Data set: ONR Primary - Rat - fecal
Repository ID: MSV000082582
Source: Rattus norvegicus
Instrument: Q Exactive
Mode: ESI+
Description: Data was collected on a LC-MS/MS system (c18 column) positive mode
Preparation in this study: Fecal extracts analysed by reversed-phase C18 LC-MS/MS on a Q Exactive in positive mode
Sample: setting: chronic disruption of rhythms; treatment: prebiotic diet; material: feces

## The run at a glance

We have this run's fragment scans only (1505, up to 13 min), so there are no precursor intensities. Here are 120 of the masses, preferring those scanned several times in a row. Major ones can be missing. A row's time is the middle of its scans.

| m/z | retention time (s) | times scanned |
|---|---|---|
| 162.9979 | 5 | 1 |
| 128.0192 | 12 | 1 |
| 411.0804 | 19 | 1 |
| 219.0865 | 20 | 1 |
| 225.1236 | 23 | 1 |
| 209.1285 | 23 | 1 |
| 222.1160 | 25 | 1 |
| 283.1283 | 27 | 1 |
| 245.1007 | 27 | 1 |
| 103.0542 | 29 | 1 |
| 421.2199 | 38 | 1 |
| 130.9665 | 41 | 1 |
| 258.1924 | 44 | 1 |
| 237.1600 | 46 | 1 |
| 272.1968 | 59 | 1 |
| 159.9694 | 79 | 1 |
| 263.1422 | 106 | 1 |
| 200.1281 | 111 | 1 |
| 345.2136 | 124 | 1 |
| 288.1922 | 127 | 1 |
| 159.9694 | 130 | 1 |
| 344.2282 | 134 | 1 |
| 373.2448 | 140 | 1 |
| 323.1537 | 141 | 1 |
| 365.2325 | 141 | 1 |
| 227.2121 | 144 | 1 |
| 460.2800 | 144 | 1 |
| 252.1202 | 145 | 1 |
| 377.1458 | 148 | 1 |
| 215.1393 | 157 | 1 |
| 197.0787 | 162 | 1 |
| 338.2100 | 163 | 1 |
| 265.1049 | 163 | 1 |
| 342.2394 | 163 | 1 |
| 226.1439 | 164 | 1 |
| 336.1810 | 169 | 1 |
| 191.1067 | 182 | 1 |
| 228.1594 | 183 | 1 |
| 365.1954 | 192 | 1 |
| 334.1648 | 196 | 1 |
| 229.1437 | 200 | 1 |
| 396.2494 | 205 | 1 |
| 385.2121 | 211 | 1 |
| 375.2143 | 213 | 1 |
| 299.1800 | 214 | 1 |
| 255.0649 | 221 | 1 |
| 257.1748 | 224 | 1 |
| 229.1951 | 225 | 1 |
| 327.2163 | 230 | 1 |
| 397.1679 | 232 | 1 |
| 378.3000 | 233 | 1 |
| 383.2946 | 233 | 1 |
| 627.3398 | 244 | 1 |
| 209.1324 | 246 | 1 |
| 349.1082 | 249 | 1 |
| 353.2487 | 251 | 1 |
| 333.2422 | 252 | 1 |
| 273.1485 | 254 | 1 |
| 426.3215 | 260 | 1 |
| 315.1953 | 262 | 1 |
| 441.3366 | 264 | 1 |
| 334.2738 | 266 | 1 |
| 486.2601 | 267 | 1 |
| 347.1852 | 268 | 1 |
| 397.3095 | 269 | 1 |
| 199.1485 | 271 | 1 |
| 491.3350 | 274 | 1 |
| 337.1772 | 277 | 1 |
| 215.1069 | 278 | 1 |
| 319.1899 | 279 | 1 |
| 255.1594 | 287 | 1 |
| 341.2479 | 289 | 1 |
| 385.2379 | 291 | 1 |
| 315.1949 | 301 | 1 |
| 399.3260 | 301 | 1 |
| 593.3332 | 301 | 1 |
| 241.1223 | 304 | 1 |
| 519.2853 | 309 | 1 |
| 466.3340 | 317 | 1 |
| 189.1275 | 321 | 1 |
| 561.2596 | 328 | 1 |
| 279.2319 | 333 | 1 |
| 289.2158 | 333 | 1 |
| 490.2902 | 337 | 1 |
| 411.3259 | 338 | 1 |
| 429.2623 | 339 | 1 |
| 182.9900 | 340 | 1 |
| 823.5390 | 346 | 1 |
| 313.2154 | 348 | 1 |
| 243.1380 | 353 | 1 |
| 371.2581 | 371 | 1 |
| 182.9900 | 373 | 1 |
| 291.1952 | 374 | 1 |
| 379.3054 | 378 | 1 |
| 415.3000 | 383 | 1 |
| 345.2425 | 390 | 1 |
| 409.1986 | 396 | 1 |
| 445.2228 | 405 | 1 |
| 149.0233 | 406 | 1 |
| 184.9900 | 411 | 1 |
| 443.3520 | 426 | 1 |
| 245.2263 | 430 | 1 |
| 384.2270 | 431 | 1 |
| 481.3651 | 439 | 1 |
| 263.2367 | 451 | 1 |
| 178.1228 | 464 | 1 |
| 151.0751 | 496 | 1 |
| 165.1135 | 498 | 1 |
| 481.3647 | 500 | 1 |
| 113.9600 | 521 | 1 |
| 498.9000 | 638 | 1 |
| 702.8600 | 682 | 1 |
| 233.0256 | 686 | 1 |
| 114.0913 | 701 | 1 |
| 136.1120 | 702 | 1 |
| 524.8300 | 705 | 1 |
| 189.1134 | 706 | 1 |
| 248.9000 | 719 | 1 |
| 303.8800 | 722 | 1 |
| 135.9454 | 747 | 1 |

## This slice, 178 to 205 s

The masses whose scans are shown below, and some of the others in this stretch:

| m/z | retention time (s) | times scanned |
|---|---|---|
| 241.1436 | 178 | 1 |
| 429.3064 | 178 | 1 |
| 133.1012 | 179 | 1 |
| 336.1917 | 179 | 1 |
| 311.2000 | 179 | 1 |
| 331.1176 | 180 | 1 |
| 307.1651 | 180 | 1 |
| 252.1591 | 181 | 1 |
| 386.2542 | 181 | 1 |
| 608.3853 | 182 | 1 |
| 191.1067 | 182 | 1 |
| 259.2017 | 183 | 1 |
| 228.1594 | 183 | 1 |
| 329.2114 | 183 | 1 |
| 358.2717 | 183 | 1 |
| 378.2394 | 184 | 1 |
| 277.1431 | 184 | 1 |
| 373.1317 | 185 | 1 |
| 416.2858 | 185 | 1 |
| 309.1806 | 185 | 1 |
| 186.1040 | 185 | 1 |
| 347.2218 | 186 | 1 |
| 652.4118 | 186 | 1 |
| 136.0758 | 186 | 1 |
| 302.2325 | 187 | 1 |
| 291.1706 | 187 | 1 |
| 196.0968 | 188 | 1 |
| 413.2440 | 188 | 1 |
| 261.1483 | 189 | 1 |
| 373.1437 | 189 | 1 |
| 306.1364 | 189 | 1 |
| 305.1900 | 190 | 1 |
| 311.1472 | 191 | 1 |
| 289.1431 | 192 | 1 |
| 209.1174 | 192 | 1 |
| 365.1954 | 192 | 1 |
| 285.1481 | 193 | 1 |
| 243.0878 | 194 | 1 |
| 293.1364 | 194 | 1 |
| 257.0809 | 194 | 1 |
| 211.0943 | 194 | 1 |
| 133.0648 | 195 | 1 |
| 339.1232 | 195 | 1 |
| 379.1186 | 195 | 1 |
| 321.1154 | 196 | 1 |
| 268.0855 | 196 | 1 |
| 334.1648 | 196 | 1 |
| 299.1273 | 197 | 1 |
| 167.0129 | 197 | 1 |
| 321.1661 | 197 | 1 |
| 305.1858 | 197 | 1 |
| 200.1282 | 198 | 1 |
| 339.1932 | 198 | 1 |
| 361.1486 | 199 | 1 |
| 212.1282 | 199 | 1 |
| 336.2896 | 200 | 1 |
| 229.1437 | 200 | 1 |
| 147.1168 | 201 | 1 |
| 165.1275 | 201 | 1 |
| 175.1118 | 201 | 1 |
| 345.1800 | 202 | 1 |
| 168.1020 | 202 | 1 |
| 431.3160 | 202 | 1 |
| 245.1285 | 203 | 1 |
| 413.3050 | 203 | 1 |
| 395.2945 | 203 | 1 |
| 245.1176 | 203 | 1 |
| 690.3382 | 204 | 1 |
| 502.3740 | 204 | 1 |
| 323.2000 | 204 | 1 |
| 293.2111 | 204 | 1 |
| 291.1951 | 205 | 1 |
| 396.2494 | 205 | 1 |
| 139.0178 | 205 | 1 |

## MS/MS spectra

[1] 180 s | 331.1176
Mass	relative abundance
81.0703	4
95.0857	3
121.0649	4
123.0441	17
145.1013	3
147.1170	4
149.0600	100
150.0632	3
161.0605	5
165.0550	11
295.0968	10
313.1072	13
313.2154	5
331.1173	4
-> C18H19O6+; most likely C18H18O6 as [M+H]+. No structure assigned. Class: Furanoid lignans.
Chance of each structure for C18H18O6 [M+H]+: 3,4-bis[(3,4-dihydroxyphenyl)methyl]oxolan-2-one, O=C1OCC(Cc2ccc(O)c(O)c2)C1Cc1ccc(O)c(O)c1, p=13%; O=C1OCC(Cc2cc(O)cc(O)c2)C1Cc1cc(O)cc(O)c1 (in silico), p=6%; not listed, p=81%
Peaks: m/z 331.1173 C18H19O6+ (precursor); m/z 313.1072 C18H17O5+ loss of H2O; m/z 295.0968 C18H15O4+ loss of 2 H2O; m/z 165.0550 C9H9O3+; m/z 161.0605 C10H9O2+; m/z 149.0600 C9H9O2+; m/z 123.0441 C7H7O2+; m/z 121.0649 C8H9O+

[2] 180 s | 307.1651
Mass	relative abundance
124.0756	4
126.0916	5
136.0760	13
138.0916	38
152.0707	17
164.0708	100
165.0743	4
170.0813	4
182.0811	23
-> Composition C16H23N2O4+; not identified further.
Peaks: m/z 182.0811 C9H12NO3+; m/z 164.0708 C9H10NO2+; m/z 152.0707 C8H10NO2+; m/z 138.0916 C8H12NO+; m/z 136.0760 C8H10NO+; m/z 126.0916 C7H12NO+

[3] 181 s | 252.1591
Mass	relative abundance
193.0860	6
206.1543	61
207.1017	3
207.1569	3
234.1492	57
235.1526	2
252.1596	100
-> C14H22NO3+; most likely C14H21NO3 as [M+H]+. No structure assigned.
Chance of each structure for C14H21NO3 [M+H]+: CC(C)CC(NCCc1ccc(O)cc1)C(=O)O, p=10%; 8-(5-hydroxy-6-methyl-2-pyridinyl)octanoic acid, Cc1nc(CCCCCCCC(=O)O)ccc1O, p=6%; 2-[(2-hydroxy-2-phenylethyl)amino]-4-methylpentanoic acid, CC(C)CC(NCC(O)c1ccccc1)C(=O)O, p=5%; not listed, p=79%
Peaks: m/z 252.1596 C14H22NO3+ (precursor); m/z 234.1492 C14H20NO2+ loss of H2O; m/z 207.1017 C12H15O3+ loss of C2H7N; m/z 206.1543 C13H20NO+ loss of CH2O2; m/z 193.0860 C11H13O3+ loss of C3H9N

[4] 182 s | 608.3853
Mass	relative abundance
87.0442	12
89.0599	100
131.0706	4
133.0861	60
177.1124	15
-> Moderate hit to HO-PEG13-OH, OCCOCCOCCOCCOCCOCCOCCOCCOCCOCCOCCOCCOCCO; C26H54O14 as [M+NH4]+. The formula is firmer than the structure.
Peaks: m/z 177.1124 C8H17O4+; m/z 133.0861 C6H13O3+; m/z 89.0599 C4H9O2+; m/z 87.0442 C4H7O2+

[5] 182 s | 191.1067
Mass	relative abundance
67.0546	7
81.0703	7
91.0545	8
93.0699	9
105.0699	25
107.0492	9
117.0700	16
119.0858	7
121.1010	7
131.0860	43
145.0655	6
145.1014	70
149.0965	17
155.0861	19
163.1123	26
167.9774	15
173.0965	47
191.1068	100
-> Composition C12H15O2+; not identified further.
Chance of each structure: CCC=Cc1oc(O)c2c1CCC=C2 as [M+H]+, p=9%; O=C1CC2CCC(=O)C2CC=CCCO1 as [M+H-H2O]+, p=5%; O=C(O)CCCCCCC1=CC=CC1=O as [M+H-H2O]+ (in silico), p=4%; not listed, p=82%
Peaks: m/z 191.1068 C12H15O2+ (precursor); m/z 173.0965 C12H13O+ loss of H2O; m/z 163.1123 C11H15O+ loss of CO; m/z 155.0861 C12H11+ loss of 2 H2O; m/z 149.0965 C10H13O+ loss of C2H2O; m/z 145.1014 C11H13+ loss of CH2O2; m/z 145.0655 C10H9O+ loss of C2H6O; m/z 131.0860 C10H11+ loss of C2H4O2; m/z 121.1010 C9H13+ loss of C3H2O2; m/z 119.0858 C9H11+ loss of C3H4O2; m/z 117.0700 C9H9+ loss of C3H6O2; m/z 107.0492 C7H7O+ loss of C5H8O; m/z 105.0699 C8H9+ loss of C4H6O2; m/z 93.0699 C7H9+ loss of C5H6O2; m/z 91.0545 C7H7+; m/z 81.0703 C6H9+; m/z 67.0546 C5H7+

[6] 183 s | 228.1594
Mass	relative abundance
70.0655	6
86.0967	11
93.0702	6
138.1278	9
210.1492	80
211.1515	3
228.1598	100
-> Composition C12H22NO3+; not identified further.
Peaks: m/z 228.1598 C12H22NO3+ (precursor); m/z 210.1492 C12H20NO2+ loss of H2O; m/z 138.1278 C9H16N+ loss of C3H6O3; m/z 93.0702 C7H9+; m/z 86.0967 C5H12N+; m/z 70.0655 C4H8N+

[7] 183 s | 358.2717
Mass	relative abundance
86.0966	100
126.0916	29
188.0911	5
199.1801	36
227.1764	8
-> C18H36N3O4+; most likely C18H35N3O4 as [M+H]+. No structure assigned.
Peaks: m/z 227.1764 C12H23N2O2+; m/z 199.1801 C11H23N2O+; m/z 188.0911 C8H14NO4+; m/z 126.0916 C7H12NO+; m/z 86.0966 C5H12N+

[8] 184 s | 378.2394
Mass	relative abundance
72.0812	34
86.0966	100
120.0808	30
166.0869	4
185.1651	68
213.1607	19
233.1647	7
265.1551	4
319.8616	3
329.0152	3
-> C20H32N3O4+; most likely C20H31N3O4 as [M+H]+. No structure assigned. Class: Polypeptides.
Chance of each structure for C20H31N3O4 [M+H]+: Ile-Val-Phe, CCC(C)C(N)C(=O)NC(C(=O)NC(Cc1ccccc1)C(=O)O)C(C)C, p=44%; Leu-Val-Phe, CC(C)CC(N)C(=O)NC(C(=O)NC(Cc1ccccc1)C(=O)O)C(C)C, p=4%; Val-Ile-Phe, CCC(C)C(NC(=O)C(N)C(C)C)C(=O)NC(Cc1ccccc1)C(=O)O, p=3%; not listed, p=49%
Peaks: m/z 233.1647 C14H21N2O+; m/z 213.1607 C11H21N2O2+; m/z 185.1651 C10H21N2O+; m/z 166.0869 C9H12NO2+; m/z 120.0808 C8H10N+; m/z 86.0966 C5H12N+; m/z 72.0812 C4H10N+

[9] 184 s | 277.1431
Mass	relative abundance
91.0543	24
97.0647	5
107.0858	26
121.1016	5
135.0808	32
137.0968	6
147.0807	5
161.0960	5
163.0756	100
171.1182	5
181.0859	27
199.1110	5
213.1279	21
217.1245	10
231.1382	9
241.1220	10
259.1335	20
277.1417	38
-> Composition C16H21O4+; not identified further.
Peaks: m/z 277.1417 C16H21O4+ (precursor); m/z 259.1335 C16H19O3+ loss of H2O; m/z 241.1220 C16H17O2+ loss of 2 H2O; m/z 231.1382 C15H19O2+ loss of CH2O2; m/z 213.1279 C15H17O+ loss of CH2O2 + H2O; m/z 181.0859 C10H13O3+ loss of C6H8O; m/z 163.0756 C10H11O2+; m/z 161.0960 C11H13O+; m/z 147.0807 C10H11O+; m/z 137.0968 C9H13O+; m/z 135.0808 C9H11O+; m/z 121.1016 C9H13+; m/z 107.0858 C8H11+; m/z 97.0647 C6H9O+; m/z 91.0543 C7H7+

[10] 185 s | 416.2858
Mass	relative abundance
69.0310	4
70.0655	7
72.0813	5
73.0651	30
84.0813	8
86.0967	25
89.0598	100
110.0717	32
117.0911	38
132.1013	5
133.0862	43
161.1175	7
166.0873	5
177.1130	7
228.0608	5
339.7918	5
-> Composition C18H42NO9+; not identified further. Class: Organooxygen compounds.
Peaks: m/z 177.1130 C8H17O4+; m/z 166.0873 C9H12NO2+; m/z 161.1175 C8H17O3+; m/z 133.0862 C6H13O3+; m/z 117.0911 C6H13O2+; m/z 89.0598 C4H9O2+; m/z 73.0651 C4H9O+

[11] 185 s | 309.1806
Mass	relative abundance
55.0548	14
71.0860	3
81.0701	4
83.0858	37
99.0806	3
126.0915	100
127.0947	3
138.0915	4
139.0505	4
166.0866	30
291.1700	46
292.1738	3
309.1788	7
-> Ion formula probably C16H25N2O4+. This ion alone may not settle the call.
Peaks: m/z 309.1788 C16H25N2O4+ (precursor); m/z 291.1700 C16H23N2O3+ loss of H2O; m/z 166.0866 C9H12NO2+; m/z 126.0915 C7H12NO+; m/z 83.0858 C6H11+; m/z 55.0548 C4H7+

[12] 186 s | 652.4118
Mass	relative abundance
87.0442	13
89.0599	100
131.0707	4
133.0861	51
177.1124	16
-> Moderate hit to HO-PEG14-OH, OCCOCCOCCOCCOCCOCCOCCOCCOCCOCCOCCOCCOCCOCCO; C28H58O15 as [M+NH4]+. The formula is firmer than the structure.
Peaks: m/z 177.1124 C8H17O4+; m/z 133.0861 C6H13O3+; m/z 131.0707 C6H11O3+; m/z 89.0599 C4H9O2+; m/z 87.0442 C4H7O2+

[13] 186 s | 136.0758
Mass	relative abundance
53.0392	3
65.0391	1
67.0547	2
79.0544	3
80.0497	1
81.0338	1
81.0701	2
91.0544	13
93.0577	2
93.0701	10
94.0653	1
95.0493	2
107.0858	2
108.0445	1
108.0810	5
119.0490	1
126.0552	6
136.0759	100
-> Composition C8H10NO+; not identified further.
Peaks: m/z 136.0759 C8H10NO+ (precursor); m/z 119.0490 C8H7O+ loss of NH3; m/z 108.0810 C7H10N+ loss of CO; m/z 108.0445 C6H6NO+ loss of C2H4; m/z 95.0493 C6H7O+ loss of C2H3N; m/z 94.0653 C6H8N+ loss of C2H2O; m/z 93.0701 C7H9+ loss of HNCO; m/z 91.0544 C7H7+ loss of CH3NO; m/z 81.0701 C6H9+ loss of C2HNO; m/z 81.0338 C5H5O+ loss of C3H5N; m/z 80.0497 C5H6N+ loss of C3H4O; m/z 79.0544 C6H7+ loss of C2H3NO; m/z 67.0547 C5H7+ loss of C3H3NO; m/z 65.0391 C5H5+ loss of C3H5NO; m/z 53.0392 C4H5+ loss of C4H5NO

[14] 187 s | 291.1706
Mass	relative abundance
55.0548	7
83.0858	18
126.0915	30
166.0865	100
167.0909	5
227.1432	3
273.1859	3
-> Precursor ion composition C16H23N2O3+; no structure assigned.
Peaks: m/z 166.0865 C9H12NO2+; m/z 126.0915 C7H12NO+; m/z 83.0858 C6H11+; m/z 55.0548 C4H7+

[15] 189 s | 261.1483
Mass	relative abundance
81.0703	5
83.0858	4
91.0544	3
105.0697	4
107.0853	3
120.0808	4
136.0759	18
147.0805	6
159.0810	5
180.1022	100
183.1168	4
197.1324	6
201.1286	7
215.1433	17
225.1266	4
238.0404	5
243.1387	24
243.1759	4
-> Ion formula probably C16H21O3+. Some main peaks are unassigned, so the spectrum may be mixed.

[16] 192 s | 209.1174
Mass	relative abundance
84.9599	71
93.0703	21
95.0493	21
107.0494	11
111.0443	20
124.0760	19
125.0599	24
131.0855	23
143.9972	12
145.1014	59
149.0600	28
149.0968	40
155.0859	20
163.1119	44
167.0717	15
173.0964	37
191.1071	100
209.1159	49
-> Composition C12H17O3+; not identified further.
Peaks: m/z 209.1159 C12H17O3+ (precursor); m/z 191.1071 C12H15O2+ loss of H2O; m/z 173.0964 C12H13O+ loss of 2 H2O; m/z 163.1119 C11H15O+ loss of CH2O2; m/z 155.0859 C12H11+ loss of 3 H2O; m/z 149.0968 C10H13O+ loss of C2H4O2; m/z 149.0600 C9H9O2+ loss of C3H8O; m/z 145.1014 C11H13+ loss of CH2O2 + H2O; m/z 131.0855 C10H11+ loss of C2H6O3; m/z 125.0599 C7H9O2+ loss of C5H8O; m/z 111.0443 C6H7O2+ loss of C6H10O; m/z 107.0494 C7H7O+; m/z 95.0493 C6H7O+; m/z 93.0703 C7H9+

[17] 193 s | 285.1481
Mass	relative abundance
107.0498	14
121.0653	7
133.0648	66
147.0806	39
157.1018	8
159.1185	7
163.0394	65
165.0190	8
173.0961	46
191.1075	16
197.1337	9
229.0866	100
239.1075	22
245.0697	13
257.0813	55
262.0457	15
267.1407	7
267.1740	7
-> Composition C18H21O3+; not identified further.
Peaks: m/z 239.1075 C16H15O2+ loss of C2H6O; m/z 229.0866 C14H13O3+ loss of C4H8; m/z 197.1337 C15H17+ loss of C3H4O3; m/z 191.1075 C12H15O2+ loss of C6H6O; m/z 173.0961 C12H13O+; m/z 163.0394 C9H7O3+; m/z 157.1018 C12H13+; m/z 147.0806 C10H11O+; m/z 133.0648 C9H9O+; m/z 121.0653 C8H9O+; m/z 107.0498 C7H7O+

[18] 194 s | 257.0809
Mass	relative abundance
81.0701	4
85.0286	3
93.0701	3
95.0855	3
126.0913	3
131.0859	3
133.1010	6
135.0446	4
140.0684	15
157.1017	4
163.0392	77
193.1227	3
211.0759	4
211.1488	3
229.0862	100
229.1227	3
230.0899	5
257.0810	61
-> Composition C15H13O4+; not identified further.
Peaks: m/z 257.0810 C15H13O4+ (precursor); m/z 229.0862 C14H13O3+ loss of CO; m/z 211.0759 C14H11O2+ loss of CH2O2; m/z 163.0392 C9H7O3+ loss of C6H6O

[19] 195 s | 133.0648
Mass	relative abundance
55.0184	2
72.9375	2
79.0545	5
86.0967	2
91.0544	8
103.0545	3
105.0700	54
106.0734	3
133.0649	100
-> Composition C9H9O+; not identified further.
Peaks: m/z 133.0649 C9H9O+ (precursor); m/z 105.0700 C8H9+ loss of CO; m/z 103.0545 C8H7+ loss of CH2O; m/z 91.0544 C7H7+ loss of C2H2O; m/z 79.0545 C6H7+ loss of C3H2O

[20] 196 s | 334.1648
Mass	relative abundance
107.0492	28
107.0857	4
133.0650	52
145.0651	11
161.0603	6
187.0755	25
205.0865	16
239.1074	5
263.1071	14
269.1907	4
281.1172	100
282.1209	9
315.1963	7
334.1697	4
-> C18H24NO5+; most likely C18H20O5 as [M+NH4]+. No structure assigned.
Peaks: m/z 281.1172 C18H17O3+ loss of 2 H2O + NH3; m/z 263.1071 C18H15O2+; m/z 239.1074 C16H15O2+; m/z 205.0865 C12H13O3+; m/z 187.0755 C12H11O2+; m/z 161.0603 C10H9O2+; m/z 145.0651 C10H9O+; m/z 133.0650 C9H9O+; m/z 107.0492 C7H7O+

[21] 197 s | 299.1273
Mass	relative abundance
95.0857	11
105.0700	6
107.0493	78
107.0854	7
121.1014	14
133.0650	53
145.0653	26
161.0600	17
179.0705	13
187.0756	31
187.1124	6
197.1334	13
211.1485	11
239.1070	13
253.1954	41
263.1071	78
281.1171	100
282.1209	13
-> Comes out with scan 20, and the two masses fit one molecule, C18H20O5, as [M+NH4]+ there and [M+H-H2O]+ here. From this scan alone: Formula C18H18O4, ion [M+H]+. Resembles Enterolactone (c1ccc(CC2COC(=O)C2Cc2cccc(O)c2)cc1O) but not peak for peak; possibly an isomer.
Peaks: m/z 281.1171 C18H17O3+ loss of H2O; m/z 263.1071 C18H15O2+ loss of 2 H2O; m/z 239.1070 C16H15O2+ loss of C2H4O2; m/z 187.0756 C12H11O2+; m/z 179.0705 C10H11O3+; m/z 161.0600 C10H9O2+; m/z 145.0653 C10H9O+; m/z 133.0650 C9H9O+; m/z 107.0493 C7H7O+

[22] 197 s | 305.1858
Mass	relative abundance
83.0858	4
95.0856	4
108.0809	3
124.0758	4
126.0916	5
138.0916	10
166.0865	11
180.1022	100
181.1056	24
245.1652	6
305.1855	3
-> Composition C17H25N2O3+; not identified further.
Peaks: m/z 305.1855 C17H25N2O3+ (precursor); m/z 245.1652 C15H21N2O+ loss of C2H4O2; m/z 180.1022 C10H14NO2+; m/z 166.0865 C9H12NO2+; m/z 138.0916 C8H12NO+; m/z 126.0916 C7H12NO+; m/z 83.0858 C6H11+

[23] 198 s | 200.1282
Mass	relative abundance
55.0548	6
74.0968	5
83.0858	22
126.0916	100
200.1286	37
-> Composition C10H18NO3+; not identified further.
Peaks: m/z 200.1286 C10H18NO3+ (precursor); m/z 126.0916 C7H12NO+ loss of C3H6O2; m/z 83.0858 C6H11+; m/z 74.0968 C4H12N+; m/z 55.0548 C4H7+

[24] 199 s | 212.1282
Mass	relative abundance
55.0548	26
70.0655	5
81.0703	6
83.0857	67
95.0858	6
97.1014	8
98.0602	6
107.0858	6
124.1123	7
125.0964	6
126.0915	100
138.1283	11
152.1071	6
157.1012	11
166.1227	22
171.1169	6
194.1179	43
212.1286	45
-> Composition C11H18NO3+; not identified further.
Peaks: m/z 212.1286 C11H18NO3+ (precursor); m/z 194.1179 C11H16NO2+ loss of H2O; m/z 166.1227 C10H16NO+ loss of CH2O2; m/z 152.1071 C9H14NO+ loss of C2H4O2; m/z 138.1283 C9H16N+ loss of C2H2O3; m/z 126.0915 C7H12NO+ loss of C4H6O2; m/z 125.0964 C8H13O+ loss of C3H5NO2; m/z 124.1123 C8H14N+ loss of C3H4O3; m/z 107.0858 C8H11+; m/z 98.0602 C5H8NO+; m/z 97.1014 C7H13+; m/z 95.0858 C7H11+; m/z 83.0857 C6H11+; m/z 81.0703 C6H9+; m/z 70.0655 C4H8N+; m/z 55.0548 C4H7+

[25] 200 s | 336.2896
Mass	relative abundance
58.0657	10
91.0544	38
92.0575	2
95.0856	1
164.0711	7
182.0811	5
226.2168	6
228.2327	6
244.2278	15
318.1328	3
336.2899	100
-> C21H38NO2+; most likely C21H38NO2 as [M]+. No structure assigned. Class: Benzene and substituted derivatives.
Chance of each structure for C21H38NO2 [M]+: C[N+](C)(CCCCCCCCCCC(O)CO)Cc1ccccc1 (in silico), p=18%; not listed, p=82%
Peaks: m/z 336.2899 C21H38NO2+ (precursor); m/z 244.2278 C14H30NO2+ loss of C7H8; m/z 228.2327 C14H30NO+; m/z 226.2168 C14H28NO+; m/z 91.0544 C7H7+; m/z 58.0657 C3H8N+

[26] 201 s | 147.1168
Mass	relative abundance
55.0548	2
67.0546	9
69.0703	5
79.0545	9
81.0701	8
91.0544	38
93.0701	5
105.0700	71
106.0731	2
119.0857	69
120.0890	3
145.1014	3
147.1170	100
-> Composition C11H15+; not identified further.
Peaks: m/z 147.1170 C11H15+ (precursor); m/z 119.0857 C9H11+ loss of C2H4; m/z 105.0700 C8H9+ loss of C3H6; m/z 93.0701 C7H9+ loss of C4H6; m/z 91.0544 C7H7+ loss of C4H8; m/z 81.0701 C6H9+ loss of C5H6; m/z 79.0545 C6H7+ loss of C5H8; m/z 69.0703 C5H9+ loss of C6H6; m/z 67.0546 C5H7+ loss of C6H8

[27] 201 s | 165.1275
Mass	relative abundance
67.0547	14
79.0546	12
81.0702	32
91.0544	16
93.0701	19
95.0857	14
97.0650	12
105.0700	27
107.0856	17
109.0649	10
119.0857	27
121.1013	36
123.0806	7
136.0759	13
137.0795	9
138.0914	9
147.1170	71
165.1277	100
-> Composition C11H17O+; not identified further. Class: Organooxygen compounds. May be an in-source fragment.
Peaks: m/z 165.1277 C11H17O+ (precursor); m/z 147.1170 C11H15+ loss of H2O; m/z 123.0806 C8H11O+ loss of C3H6; m/z 121.1013 C9H13+ loss of C2H4O; m/z 119.0857 C9H11+ loss of C2H6O; m/z 109.0649 C7H9O+ loss of C4H8; m/z 107.0856 C8H11+ loss of C3H6O; m/z 105.0700 C8H9+ loss of C3H8O; m/z 97.0650 C6H9O+ loss of C5H8; m/z 95.0857 C7H11+ loss of C4H6O; m/z 93.0701 C7H9+ loss of C4H8O; m/z 91.0544 C7H7+ loss of C4H10O; m/z 81.0702 C6H9+ loss of C5H8O; m/z 79.0546 C6H7+ loss of C5H10O; m/z 67.0547 C5H7+ loss of C6H10O

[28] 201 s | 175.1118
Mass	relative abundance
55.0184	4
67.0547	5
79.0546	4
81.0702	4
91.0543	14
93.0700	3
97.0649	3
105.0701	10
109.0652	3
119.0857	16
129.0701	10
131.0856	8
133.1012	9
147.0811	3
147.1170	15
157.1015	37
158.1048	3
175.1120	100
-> Composition C12H15O+; not identified further. May be an in-source fragment.
Peaks: m/z 175.1120 C12H15O+ (precursor); m/z 157.1015 C12H13+ loss of H2O; m/z 147.1170 C11H15+ loss of CO; m/z 147.0811 C10H11O+ loss of C2H4; m/z 133.1012 C10H13+ loss of C2H2O; m/z 131.0856 C10H11+ loss of C2H4O; m/z 129.0701 C10H9+ loss of C2H6O; m/z 119.0857 C9H11+ loss of C3H4O; m/z 109.0652 C7H9O+ loss of C5H6; m/z 105.0701 C8H9+ loss of C4H6O; m/z 97.0649 C6H9O+ loss of C6H6; m/z 93.0700 C7H9+ loss of C5H6O; m/z 91.0543 C7H7+ loss of C5H8O; m/z 81.0702 C6H9+ loss of C6H6O; m/z 79.0546 C6H7+ loss of C6H8O; m/z 67.0547 C5H7+; m/z 55.0184 C3H3O+

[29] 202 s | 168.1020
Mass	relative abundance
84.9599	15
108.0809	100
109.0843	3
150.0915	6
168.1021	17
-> Composition C9H14NO2+; not identified further.
Peaks: m/z 168.1021 C9H14NO2+ (precursor); m/z 150.0915 C9H12NO+ loss of H2O; m/z 108.0809 C7H10N+ loss of C2H4O2

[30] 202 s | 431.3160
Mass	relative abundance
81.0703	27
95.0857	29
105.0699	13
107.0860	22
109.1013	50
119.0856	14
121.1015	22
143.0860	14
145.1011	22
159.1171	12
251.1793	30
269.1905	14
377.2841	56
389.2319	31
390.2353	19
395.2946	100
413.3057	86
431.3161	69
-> Composition C27H43O4+; not identified further. Class: Steroids and steroid derivatives.
Peaks: m/z 431.3161 C27H43O4+ (precursor); m/z 413.3057 C27H41O3+ loss of H2O; m/z 395.2946 C27H39O2+ loss of 2 H2O; m/z 377.2841 C27H37O+ loss of 3 H2O; m/z 269.1905 C19H25O+; m/z 159.1171 C12H15+; m/z 145.1011 C11H13+; m/z 143.0860 C11H11+; m/z 121.1015 C9H13+; m/z 119.0856 C9H11+; m/z 109.1013 C8H13+; m/z 107.0860 C8H11+; m/z 105.0699 C8H9+; m/z 95.0857 C7H11+; m/z 81.0703 C6H9+

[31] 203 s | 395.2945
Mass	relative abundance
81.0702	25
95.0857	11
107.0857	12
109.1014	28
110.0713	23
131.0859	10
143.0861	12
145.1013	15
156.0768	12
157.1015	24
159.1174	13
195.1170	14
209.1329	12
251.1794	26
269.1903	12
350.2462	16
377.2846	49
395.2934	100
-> Composition C27H39O2+; not identified further. Class: Steroids and steroid derivatives.
Peaks: m/z 395.2934 C27H39O2+ (precursor); m/z 377.2846 C27H37O+ loss of H2O; m/z 269.1903 C19H25O+; m/z 251.1794 C19H23+; m/z 209.1329 C16H17+; m/z 195.1170 C15H15+; m/z 159.1174 C12H15+; m/z 157.1015 C12H13+; m/z 145.1013 C11H13+; m/z 143.0861 C11H11+; m/z 131.0859 C10H11+; m/z 109.1014 C8H13+; m/z 107.0857 C8H11+; m/z 95.0857 C7H11+; m/z 81.0702 C6H9+

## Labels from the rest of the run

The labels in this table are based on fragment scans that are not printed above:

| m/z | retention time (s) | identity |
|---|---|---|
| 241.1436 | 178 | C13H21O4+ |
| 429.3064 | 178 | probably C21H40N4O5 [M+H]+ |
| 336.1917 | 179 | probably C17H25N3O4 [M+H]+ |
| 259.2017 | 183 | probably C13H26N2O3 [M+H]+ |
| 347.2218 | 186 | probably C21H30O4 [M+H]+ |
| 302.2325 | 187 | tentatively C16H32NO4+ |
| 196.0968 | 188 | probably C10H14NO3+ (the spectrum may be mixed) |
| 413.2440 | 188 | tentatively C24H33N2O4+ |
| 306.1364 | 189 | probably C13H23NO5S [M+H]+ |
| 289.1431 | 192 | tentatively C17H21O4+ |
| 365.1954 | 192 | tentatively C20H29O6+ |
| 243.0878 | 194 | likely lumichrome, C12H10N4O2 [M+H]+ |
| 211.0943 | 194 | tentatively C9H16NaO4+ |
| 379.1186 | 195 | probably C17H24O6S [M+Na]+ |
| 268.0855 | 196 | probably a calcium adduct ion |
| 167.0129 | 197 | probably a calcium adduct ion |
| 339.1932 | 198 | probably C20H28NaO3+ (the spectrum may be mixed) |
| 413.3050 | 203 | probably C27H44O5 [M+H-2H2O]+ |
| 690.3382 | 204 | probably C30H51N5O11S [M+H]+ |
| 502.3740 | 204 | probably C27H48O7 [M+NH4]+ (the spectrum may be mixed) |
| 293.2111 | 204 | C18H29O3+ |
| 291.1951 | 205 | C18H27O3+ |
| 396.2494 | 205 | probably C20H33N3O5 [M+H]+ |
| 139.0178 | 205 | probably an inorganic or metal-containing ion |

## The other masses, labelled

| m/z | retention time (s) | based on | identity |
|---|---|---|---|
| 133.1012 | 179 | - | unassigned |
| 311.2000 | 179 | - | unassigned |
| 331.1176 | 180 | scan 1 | probably C18H18O6 [M+H]+ |
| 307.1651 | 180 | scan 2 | C16H23N2O4+ |
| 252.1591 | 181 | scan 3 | probably C14H21NO3 [M+H]+ |
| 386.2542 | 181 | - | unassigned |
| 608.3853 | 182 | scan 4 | tentatively HO-PEG13-OH or an isomer, C26H54O14 [M+NH4]+, usually a lab contaminant |
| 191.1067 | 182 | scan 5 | C12H15O2+ |
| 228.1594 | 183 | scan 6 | C12H22NO3+ |
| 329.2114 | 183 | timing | probably [M+H-H2O]+ of the molecule that gives 347.2218 (C21H30O4) |
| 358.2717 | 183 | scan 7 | probably C18H35N3O4 [M+H]+ |
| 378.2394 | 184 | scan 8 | probably C20H31N3O4 [M+H]+ |
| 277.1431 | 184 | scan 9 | C16H21O4+ |
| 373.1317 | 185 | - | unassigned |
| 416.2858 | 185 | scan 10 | C18H42NO9+ |
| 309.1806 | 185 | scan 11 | tentatively C16H25N2O4+ |
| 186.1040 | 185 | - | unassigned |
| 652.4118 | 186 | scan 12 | tentatively HO-PEG14-OH or an isomer, C28H58O15 [M+NH4]+, usually a lab contaminant |
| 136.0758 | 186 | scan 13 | C8H10NO+ |
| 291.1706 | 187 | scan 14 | C16H23N2O3+ |
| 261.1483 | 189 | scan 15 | tentatively C16H21O3+ (the spectrum may be mixed) |
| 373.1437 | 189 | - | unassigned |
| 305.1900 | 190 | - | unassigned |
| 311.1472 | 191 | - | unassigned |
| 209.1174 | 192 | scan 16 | C12H17O3+ |
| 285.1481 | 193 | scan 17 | C18H21O3+ |
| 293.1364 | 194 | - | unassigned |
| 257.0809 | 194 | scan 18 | C15H13O4+ |
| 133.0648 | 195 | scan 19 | C9H9O+ |
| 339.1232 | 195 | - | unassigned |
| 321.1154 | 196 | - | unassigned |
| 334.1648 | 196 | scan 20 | probably C18H20O5 [M+NH4]+ |
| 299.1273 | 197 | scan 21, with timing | tentatively Enterolactone or an isomer, C18H18O4 [M+H]+, though it may just be [M+H-H2O]+ of the molecule that gives 334.1648 (C18H20O5) |
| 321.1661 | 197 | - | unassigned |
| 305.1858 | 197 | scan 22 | C17H25N2O3+ |
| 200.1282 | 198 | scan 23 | C10H18NO3+ |
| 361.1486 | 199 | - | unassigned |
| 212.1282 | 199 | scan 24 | C11H18NO3+ |
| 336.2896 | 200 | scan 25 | probably C21H38NO2 [M]+ |
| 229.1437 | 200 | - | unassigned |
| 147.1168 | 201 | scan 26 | C11H15+ |
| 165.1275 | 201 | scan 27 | C11H17O+ |
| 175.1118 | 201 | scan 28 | C12H15O+ |
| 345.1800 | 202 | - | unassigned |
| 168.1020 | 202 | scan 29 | C9H14NO2+ |
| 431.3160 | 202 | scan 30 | C27H43O4+ |
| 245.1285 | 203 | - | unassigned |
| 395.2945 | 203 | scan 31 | C27H39O2+ |
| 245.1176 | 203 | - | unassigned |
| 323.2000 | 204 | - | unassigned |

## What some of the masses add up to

- At 186 s, 2 masses probably come from one molecule, C21H30O4: 347.2218 [M+H]+ and 329.2114 [M+H-H2O]+.